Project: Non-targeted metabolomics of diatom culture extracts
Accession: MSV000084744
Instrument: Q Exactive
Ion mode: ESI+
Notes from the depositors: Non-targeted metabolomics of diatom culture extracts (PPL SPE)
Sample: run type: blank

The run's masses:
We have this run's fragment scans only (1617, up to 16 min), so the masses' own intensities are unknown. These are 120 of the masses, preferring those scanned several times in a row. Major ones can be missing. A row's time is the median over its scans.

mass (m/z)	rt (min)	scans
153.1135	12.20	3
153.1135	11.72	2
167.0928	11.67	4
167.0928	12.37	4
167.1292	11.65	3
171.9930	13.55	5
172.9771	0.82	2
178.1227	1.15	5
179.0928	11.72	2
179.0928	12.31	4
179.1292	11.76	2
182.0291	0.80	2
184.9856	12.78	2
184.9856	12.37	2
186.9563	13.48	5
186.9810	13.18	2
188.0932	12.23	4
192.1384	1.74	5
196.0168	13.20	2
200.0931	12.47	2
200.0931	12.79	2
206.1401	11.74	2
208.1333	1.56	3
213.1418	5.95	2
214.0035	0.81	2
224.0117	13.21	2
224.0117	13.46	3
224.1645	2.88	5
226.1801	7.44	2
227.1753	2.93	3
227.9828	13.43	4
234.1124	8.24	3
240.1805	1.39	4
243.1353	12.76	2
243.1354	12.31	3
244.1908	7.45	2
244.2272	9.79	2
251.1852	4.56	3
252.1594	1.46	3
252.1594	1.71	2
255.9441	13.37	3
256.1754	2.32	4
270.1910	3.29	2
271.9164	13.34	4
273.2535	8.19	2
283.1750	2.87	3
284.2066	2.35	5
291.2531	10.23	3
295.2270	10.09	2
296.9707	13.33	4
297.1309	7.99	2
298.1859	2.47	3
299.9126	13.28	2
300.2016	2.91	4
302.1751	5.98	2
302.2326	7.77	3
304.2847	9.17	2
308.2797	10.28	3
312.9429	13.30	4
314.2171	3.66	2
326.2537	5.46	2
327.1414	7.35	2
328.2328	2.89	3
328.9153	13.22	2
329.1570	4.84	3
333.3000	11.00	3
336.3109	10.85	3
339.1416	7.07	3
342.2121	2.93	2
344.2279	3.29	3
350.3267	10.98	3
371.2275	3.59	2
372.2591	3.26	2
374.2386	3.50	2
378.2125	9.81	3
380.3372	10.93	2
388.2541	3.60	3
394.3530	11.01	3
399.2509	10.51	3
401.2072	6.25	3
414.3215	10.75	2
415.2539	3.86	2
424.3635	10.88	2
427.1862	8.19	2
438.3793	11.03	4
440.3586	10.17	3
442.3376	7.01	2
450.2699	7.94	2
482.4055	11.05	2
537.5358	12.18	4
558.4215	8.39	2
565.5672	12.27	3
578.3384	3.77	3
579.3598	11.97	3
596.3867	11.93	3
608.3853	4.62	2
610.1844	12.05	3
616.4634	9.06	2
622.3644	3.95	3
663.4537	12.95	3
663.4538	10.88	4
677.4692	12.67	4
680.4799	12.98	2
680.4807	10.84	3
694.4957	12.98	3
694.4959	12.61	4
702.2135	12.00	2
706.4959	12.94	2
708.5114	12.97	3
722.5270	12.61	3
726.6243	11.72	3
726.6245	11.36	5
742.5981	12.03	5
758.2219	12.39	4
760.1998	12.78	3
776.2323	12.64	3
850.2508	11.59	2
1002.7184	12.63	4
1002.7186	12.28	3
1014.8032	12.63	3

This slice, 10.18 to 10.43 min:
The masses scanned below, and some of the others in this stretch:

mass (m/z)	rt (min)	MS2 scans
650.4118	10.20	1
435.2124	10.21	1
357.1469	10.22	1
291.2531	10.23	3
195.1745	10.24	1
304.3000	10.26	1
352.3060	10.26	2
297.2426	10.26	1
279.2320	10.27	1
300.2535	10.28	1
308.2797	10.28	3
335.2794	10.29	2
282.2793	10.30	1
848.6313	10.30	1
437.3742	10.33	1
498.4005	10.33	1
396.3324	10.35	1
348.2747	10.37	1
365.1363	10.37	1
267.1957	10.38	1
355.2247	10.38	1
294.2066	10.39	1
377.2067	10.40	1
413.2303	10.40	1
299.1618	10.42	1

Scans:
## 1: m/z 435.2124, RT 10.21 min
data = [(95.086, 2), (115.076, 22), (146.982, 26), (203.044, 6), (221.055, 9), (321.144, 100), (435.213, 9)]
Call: Ion C18H37NaO8P+, likely [M+Na]+ of C18H37O8P; structure open.

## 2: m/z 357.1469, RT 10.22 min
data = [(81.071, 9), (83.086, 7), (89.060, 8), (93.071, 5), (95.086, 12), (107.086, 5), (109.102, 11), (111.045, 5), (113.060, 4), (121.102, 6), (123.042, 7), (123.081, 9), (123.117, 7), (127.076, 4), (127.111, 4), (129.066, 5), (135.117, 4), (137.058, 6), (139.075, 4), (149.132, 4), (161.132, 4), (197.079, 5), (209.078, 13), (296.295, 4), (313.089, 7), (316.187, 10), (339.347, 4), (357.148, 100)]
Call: By mass alone: 135.117 C10H15+, 129.066 C5H9N2O2+, 127.076 C7H11O2+, 123.117 C9H15+, 123.081 C8H11O+, 121.102 C9H13+, 113.060 C6H9O2+, 111.045 C6H7O2+, 109.102 C8H13+, 107.086 C8H11+, 95.086 C7H11+, 93.071 C7H9+, 89.060 C4H9O2+, 83.086 C6H11+, 81.071 C6H9+. Possible markers: 89.060 (polyethylene glycol unit).

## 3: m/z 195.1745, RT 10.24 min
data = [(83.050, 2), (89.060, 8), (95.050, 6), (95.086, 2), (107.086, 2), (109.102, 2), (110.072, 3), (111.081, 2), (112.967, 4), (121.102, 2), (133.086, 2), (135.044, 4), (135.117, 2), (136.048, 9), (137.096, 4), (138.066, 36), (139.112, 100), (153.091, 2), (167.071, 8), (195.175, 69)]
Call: Ion C13H23O+, likely [M+H]+ of C13H22O; structure open.
Peak formulas, by exact mass: 95.050 C6H7O+ loss of C7H16 | 137.096 C9H13O+ loss of C4H10 | 139.112 C9H15O+ loss of C4H8 | 195.175 C13H23O+ (precursor)

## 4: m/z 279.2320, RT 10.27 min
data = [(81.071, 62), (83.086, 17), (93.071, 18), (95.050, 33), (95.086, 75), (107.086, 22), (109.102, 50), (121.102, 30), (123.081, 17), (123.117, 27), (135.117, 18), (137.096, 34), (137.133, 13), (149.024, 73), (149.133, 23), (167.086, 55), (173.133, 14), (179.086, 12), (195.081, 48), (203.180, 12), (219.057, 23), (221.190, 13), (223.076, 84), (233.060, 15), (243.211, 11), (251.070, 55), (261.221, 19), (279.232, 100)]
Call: The ion is C18H31O2+.
Peak formulas, by exact mass: 81.071 C6H9+ loss of C12H22O2 | 83.086 C6H11+ loss of C12H20O2 | 93.071 C7H9+ loss of C11H22O2 | 95.050 C6H7O+ loss of C12H24O | 95.086 C7H11+ loss of C11H20O2 | 107.086 C8H11+ loss of C10H20O2 | 109.102 C8H13+ loss of C10H18O2 | 121.102 C9H13+ loss of C9H18O2 | 123.081 C8H11O+ loss of C10H20O | 123.117 C9H15+ loss of C9H16O2 | 135.117 C10H15+ loss of C8H16O2 | 137.096 C9H13O+ loss of C9H18O | 137.133 C10H17+ loss of C8H14O2 | 149.133 C11H17+ loss of C7H14O2 | 203.180 C15H23+ loss of C3H8O2 | 221.190 C15H25O+ loss of C3H6O | 243.211 C18H27+ loss of 2 H2O | 261.221 C18H29O+ loss of H2O | 279.232 C18H31O2+ (precursor)

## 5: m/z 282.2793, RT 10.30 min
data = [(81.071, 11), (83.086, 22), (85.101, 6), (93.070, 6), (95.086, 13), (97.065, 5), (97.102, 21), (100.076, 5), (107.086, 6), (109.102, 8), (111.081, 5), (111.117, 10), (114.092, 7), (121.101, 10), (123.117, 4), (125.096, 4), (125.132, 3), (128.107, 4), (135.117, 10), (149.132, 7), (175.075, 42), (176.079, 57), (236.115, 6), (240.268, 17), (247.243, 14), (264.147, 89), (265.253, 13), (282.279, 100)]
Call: The ion is C18H36NO+.

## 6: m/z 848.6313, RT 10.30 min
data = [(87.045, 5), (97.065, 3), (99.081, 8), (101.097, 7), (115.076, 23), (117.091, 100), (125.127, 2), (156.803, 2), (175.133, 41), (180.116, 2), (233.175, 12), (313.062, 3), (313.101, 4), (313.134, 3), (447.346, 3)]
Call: [M+NH4]+ of C42H86O15, probably CC(O)COC(C)COC(C)COC(C)COC(C)COC(C)COC(C)COC(C)COC(C)COC(C)COC(C)COC(C)COC(C)COC(C)CO. Class: Organooxygen compounds.
Chance of each structure for C42H86O15 [M+NH4]+: CC(O)COC(C)COC(C)COC(C)COC(C)COC(C)COC(C)COC(C)COC(C)COC(C)COC(C)COC(C)COC(C)COC(C)CO 78% | not listed 22%
Peak formulas, by exact mass: 87.045 C4H7O2+ | 99.081 C6H11O+ | 101.097 C6H13O+ | 115.076 C6H11O2+ | 117.091 C6H13O2+ | 175.133 C9H19O3+ | 233.175 C12H25O4+

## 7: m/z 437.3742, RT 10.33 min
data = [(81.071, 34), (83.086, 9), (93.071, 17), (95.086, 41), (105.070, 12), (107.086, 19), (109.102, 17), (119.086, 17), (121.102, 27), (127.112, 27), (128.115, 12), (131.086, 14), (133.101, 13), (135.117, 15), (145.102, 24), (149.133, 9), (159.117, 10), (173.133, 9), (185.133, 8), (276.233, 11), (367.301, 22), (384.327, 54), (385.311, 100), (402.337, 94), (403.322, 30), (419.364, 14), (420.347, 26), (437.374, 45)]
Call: Mass differences fit H2O to 419.364. Ranked ion formulas (unconfirmed): C26H49N2O3+, score 0.96. Top candidate: [M+H]+ of C26H48N2O3. If C26H49N2O3+: assigned ions: 419.364 C26H47N2O2+, 402.337 C26H44NO2+, 384.327 C26H42NO+, 276.233 C18H30NO+, 185.133 C14H17+, 173.133 C13H17+, 159.117 C12H15+, 149.133 C11H17+, 145.102 C11H13+, 135.117 C10H15+, 133.101 C10H13+, 131.086 C10H11+, 127.112 C8H15O+, 121.102 C9H13+, 119.086 C9H11+, 109.102 C8H13+, 107.086 C8H11+, 105.070 C8H9+, 95.086 C7H11+, 93.071 C7H9+, 83.086 C6H11+, 81.071 C6H9+.

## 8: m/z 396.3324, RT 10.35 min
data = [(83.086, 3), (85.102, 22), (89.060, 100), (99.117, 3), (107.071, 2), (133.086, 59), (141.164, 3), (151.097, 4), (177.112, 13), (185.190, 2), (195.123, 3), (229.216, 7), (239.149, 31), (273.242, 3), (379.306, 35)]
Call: Tentatively 2-[2-[2-[2-(2-decoxyethoxy)ethoxy]ethoxy]ethoxy]ethanol, CCCCCCCCCCOCCOCCOCCOCCOCCO or a related isomer (C20H42O6, [M+NH4]+). Class: Organooxygen compounds.
Peak formulas, by exact mass: 85.102 C6H13+ | 89.060 C4H9O2+ | 133.086 C6H13O3+ | 151.097 C6H15O4+ | 177.112 C8H17O4+ | 239.149 C10H23O6+ loss of C10H23N

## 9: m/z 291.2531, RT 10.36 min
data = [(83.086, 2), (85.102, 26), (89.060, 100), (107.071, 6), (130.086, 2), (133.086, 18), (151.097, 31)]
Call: The ion is C16H35O4+. Class: Organooxygen compounds.
Peak formulas, by exact mass: 85.102 C6H13+ | 107.071 C4H11O3+ loss of C12H24O | 151.097 C6H15O4+ loss of C10H20

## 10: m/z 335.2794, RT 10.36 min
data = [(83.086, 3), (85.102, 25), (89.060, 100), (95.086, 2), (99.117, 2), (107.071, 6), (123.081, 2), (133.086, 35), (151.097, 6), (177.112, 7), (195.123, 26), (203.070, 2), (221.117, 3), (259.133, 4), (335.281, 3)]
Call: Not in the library, but it fragments like Tetraethyleneglycol monobutyl ether (CCCCOCCOCCOCCOCCO) offset by +84.0939 = +C6H12. Likely C18H38O5, observed as [M+H]+. The link is tentative.
Peak formulas, by exact mass: 83.086 C6H11+ | 107.071 C4H11O3+ | 151.097 C6H15O4+ loss of C12H24O | 195.123 C8H19O5+ loss of C10H20 | 335.281 C18H39O5+ (precursor)

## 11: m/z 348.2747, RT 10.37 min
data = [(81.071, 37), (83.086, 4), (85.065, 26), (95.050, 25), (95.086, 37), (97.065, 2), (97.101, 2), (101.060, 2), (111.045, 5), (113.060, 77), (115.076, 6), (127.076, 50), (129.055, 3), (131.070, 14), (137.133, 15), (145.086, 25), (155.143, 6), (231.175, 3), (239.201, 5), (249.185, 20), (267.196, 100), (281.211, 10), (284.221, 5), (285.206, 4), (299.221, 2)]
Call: Ion C18H38NO5+, likely [M+NH4]+ of C18H34O5; structure open.
Peak formulas, by exact mass: 81.071 C6H9+ | 83.086 C6H11+ | 85.065 C5H9O+ | 95.050 C6H7O+ | 95.086 C7H11+ | 111.045 C6H7O2+ | 113.060 C6H9O2+ | 115.076 C6H11O2+ | 127.076 C7H11O2+ | 131.070 C6H11O3+ | 137.133 C10H17+ | 145.086 C7H13O3+ | 155.143 C10H19O+ loss of C8H19NO4 | 239.201 C15H27O2+ | 249.185 C16H25O2+ | 267.196 C16H27O3+

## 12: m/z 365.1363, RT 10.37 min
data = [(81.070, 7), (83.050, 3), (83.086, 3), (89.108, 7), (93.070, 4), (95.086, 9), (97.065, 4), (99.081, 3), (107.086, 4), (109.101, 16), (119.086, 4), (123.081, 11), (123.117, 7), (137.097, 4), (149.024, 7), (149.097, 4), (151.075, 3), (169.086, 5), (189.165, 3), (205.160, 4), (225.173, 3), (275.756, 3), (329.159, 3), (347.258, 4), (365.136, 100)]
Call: Ion formula probably C20H22NaO5+.
Peak formulas, by exact mass: 81.070 C6H9+ | 83.050 C5H7O+ | 83.086 C6H11+ | 93.070 C7H9+ | 95.086 C7H11+ | 97.065 C6H9O+ | 99.081 C6H11O+ | 107.086 C8H11+ | 109.101 C8H13+ | 119.086 C9H11+ | 123.081 C8H11O+ | 123.117 C9H15+ | 137.097 C9H13O+ | 149.024 C8H5O3+ | 149.097 C10H13O+ | 169.086 C9H13O3+ loss of C11H9NaO2 | 365.136 C20H22NaO5+ (precursor)

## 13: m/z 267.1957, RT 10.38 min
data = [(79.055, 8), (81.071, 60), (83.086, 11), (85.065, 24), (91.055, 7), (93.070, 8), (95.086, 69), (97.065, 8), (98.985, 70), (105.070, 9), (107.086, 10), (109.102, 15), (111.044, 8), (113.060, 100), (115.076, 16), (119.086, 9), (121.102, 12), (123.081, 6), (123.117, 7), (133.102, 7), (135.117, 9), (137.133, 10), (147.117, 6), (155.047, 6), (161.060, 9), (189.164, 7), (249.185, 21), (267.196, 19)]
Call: The ion is C16H27O3+.
Peak formulas, by exact mass: 79.055 C6H7+ loss of C10H20O3 | 81.071 C6H9+ loss of C10H18O3 | 83.086 C6H11+ loss of C10H16O3 | 85.065 C5H9O+ loss of C11H18O2 | 91.055 C7H7+ loss of C9H20O3 | 93.070 C7H9+ loss of C9H18O3 | 95.086 C7H11+ loss of C9H16O3 | 97.065 C6H9O+ loss of C10H18O2 | 105.070 C8H9+ loss of C8H18O3 | 107.086 C8H11+ loss of C8H16O3 | 109.102 C8H13+ loss of C8H14O3 | 111.044 C6H7O2+ loss of C10H20O | 113.060 C6H9O2+ loss of C10H18O | 115.076 C6H11O2+ loss of C10H16O | 119.086 C9H11+ loss of C7H16O3 | 121.102 C9H13+ loss of C7H14O3 | 123.081 C8H11O+ loss of C8H16O2 | 123.117 C9H15+ loss of C7H12O3 | 133.102 C10H13+ loss of C6H14O3 | 135.117 C10H15+ loss of C6H12O3 | 137.133 C10H17+ loss of C6H10O3 | 147.117 C11H15+ loss of C5H12O3 | 189.164 C14H21+ loss of C2H6O3 | 249.185 C16H25O2+ loss of H2O | 267.196 C16H27O3+ (precursor)

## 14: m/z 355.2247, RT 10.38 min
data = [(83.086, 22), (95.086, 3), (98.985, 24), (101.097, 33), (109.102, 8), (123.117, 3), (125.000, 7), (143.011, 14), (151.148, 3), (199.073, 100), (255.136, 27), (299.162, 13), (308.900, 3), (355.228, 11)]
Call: Ion C16H36O6P+, likely [M+H]+ of C16H35O6P; structure open. Class: Organic phosphoric acids and derivatives.
Chance of each structure for C16H35O6P [M+H]+: CCCCOCCOP(=O)(OCCCC)OCCOCCCC (in silico) 22% | not listed 78%
Peak formulas, by exact mass: 83.086 C6H11+ | 98.985 H4O4P+ | 101.097 C6H13O+ | 109.102 C8H13+ | 125.000 C2H6O4P+ | 143.011 C2H8O5P+ | 199.073 C6H16O5P+ loss of C10H20O | 255.136 C10H24O5P+ loss of C6H12O | 299.162 C12H28O6P+ loss of C4H8 | 355.228 C16H36O6P+ (precursor)

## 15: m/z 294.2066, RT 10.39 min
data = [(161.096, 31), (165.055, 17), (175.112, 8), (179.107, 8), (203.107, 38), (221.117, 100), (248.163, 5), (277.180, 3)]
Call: The ion is C17H28NO3+. Class: Benzene and substituted derivatives.
Peak formulas, by exact mass: 161.096 C11H13O+ loss of C6H15NO2 | 165.055 C9H9O3+ loss of C8H19N | 175.112 C12H15O+ loss of C5H13NO2 | 179.107 C11H15O2+ loss of C6H13NO | 221.117 C13H17O3+ loss of C4H11N

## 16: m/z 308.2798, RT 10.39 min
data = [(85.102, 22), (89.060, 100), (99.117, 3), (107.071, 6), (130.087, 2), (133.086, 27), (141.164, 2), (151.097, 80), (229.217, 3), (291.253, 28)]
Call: Tentatively 2-[2-(2-decoxyethoxy)ethoxy]ethanol, CCCCCCCCCCOCCOCCOCCO or a related isomer (C16H34O4, [M+NH4]+). Class: Organooxygen compounds.
Peak formulas, by exact mass: 85.102 C6H13+ | 107.071 C4H11O3+ | 151.097 C6H15O4+ loss of C10H23N | 291.253 C16H35O4+ loss of NH3

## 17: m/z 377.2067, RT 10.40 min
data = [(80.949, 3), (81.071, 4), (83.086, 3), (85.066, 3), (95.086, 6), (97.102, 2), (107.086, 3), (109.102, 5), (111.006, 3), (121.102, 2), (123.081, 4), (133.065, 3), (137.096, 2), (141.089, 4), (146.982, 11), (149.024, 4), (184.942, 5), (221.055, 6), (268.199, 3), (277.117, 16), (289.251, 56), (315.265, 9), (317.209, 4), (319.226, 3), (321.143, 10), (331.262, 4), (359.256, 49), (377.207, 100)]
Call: Comes out with scan 14, and together they fit one molecule, C16H35O6P, as [M+H]+ there and [M+Na]+ here. That would make the ion C16H35NaO6P+.

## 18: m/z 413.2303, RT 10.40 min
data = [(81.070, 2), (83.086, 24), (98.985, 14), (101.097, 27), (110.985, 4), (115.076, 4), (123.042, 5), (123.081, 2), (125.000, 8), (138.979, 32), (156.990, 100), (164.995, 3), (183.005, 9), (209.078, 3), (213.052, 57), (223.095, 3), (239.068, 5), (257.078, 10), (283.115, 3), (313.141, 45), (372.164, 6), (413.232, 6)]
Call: Ion C18H38O8P+, likely [M+H]+ of C18H37O8P; structure open.
Chance of each structure for C18H37O8P [M+H]+: CCCCOCCOP(=O)(OCCOCCCC)OCC(=O)OCCCC (in silico) 17% | not listed 83%
Peak formulas, by exact mass: 83.086 C6H11+ | 98.985 H4O4P+ | 101.097 C6H13O+ | 125.000 C2H6O4P+ | 138.979 C2H4O5P+ | 156.990 C2H6O6P+ | 183.005 C4H8O6P+ | 213.052 C6H14O6P+ | 239.068 C8H16O6P+ loss of C10H22O2 | 257.078 C8H18O7P+ loss of C10H20O | 313.141 C12H26O7P+ loss of C6H12O | 413.232 C18H38O8P+ (precursor)

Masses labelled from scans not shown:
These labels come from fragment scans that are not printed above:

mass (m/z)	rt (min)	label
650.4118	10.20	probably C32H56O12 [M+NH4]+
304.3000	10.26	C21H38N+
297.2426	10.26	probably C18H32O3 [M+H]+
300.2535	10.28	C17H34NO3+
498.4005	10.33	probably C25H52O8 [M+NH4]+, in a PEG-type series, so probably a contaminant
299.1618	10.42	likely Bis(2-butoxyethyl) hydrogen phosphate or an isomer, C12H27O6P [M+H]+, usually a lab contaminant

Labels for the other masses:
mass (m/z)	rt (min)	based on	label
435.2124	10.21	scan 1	probably C18H37O8P [M+Na]+
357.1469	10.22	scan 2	unknown
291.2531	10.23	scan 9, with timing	probably [M+H]+ of the molecule that gives 308.2797 (tentatively 2-[2-(2-decoxyethoxy)ethoxy]ethanol or an isomer), usually a lab contaminant
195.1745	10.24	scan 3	probably C13H22O [M+H]+
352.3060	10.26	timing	probably [M+NH4]+ of the molecule that gives 335.2794 (C18H38O5)
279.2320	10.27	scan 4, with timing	probably [M+H-H2O]+ of the molecule that gives 297.2426 (C18H32O3)
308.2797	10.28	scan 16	tentatively 2-[2-(2-decoxyethoxy)ethoxy]ethanol or an isomer, C16H34O4 [M+NH4]+, usually a lab contaminant
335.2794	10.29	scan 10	probably C18H38O5 [M+H]+
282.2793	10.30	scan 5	probably C18H36NO+
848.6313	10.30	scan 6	likely CC(O)COC(C)COC(C)COC(C)COC(C)COC(C)COC(C)COC(C)COC(C)COC(C)COC(C)COC(C)COC(C)COC(C)CO, C42H86O15 [M+NH4]+, usually a lab contaminant
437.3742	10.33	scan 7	unknown
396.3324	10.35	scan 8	tentatively 2-[2-[2-[2-(2-decoxyethoxy)ethoxy]ethoxy]ethoxy]ethanol or an isomer, C20H42O6 [M+NH4]+, usually a lab contaminant
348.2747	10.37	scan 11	probably C18H34O5 [M+NH4]+
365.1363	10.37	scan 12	tentatively C20H22NaO5+
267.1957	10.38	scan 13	C16H27O3+
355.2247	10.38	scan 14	probably C16H35O6P [M+H]+
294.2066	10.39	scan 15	C17H28NO3+
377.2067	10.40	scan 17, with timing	probably [M+Na]+ of the molecule that gives 355.2247 (C16H35O6P)
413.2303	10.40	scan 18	probably C18H37O8P [M+H]+

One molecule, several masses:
- At 10.26 min, 2 masses probably come from one molecule, C18H32O3: 297.2426 [M+H]+ and 279.2320 [M+H-H2O]+.
- At 10.28 min, 2 masses probably come from one molecule, tentatively 2-[2-(2-decoxyethoxy)ethoxy]ethanol or an isomer (C16H34O4), usually a lab contaminant: 308.2797 [M+NH4]+ and 291.2531 [M+H]+.
- At 10.29 min, 2 masses probably come from one molecule, C18H38O5: 335.2794 [M+H]+ and 352.3060 [M+NH4]+.
- At 10.38 min, 2 masses probably come from one molecule, C16H35O6P: 355.2247 [M+H]+ and 377.2067 [M+Na]+.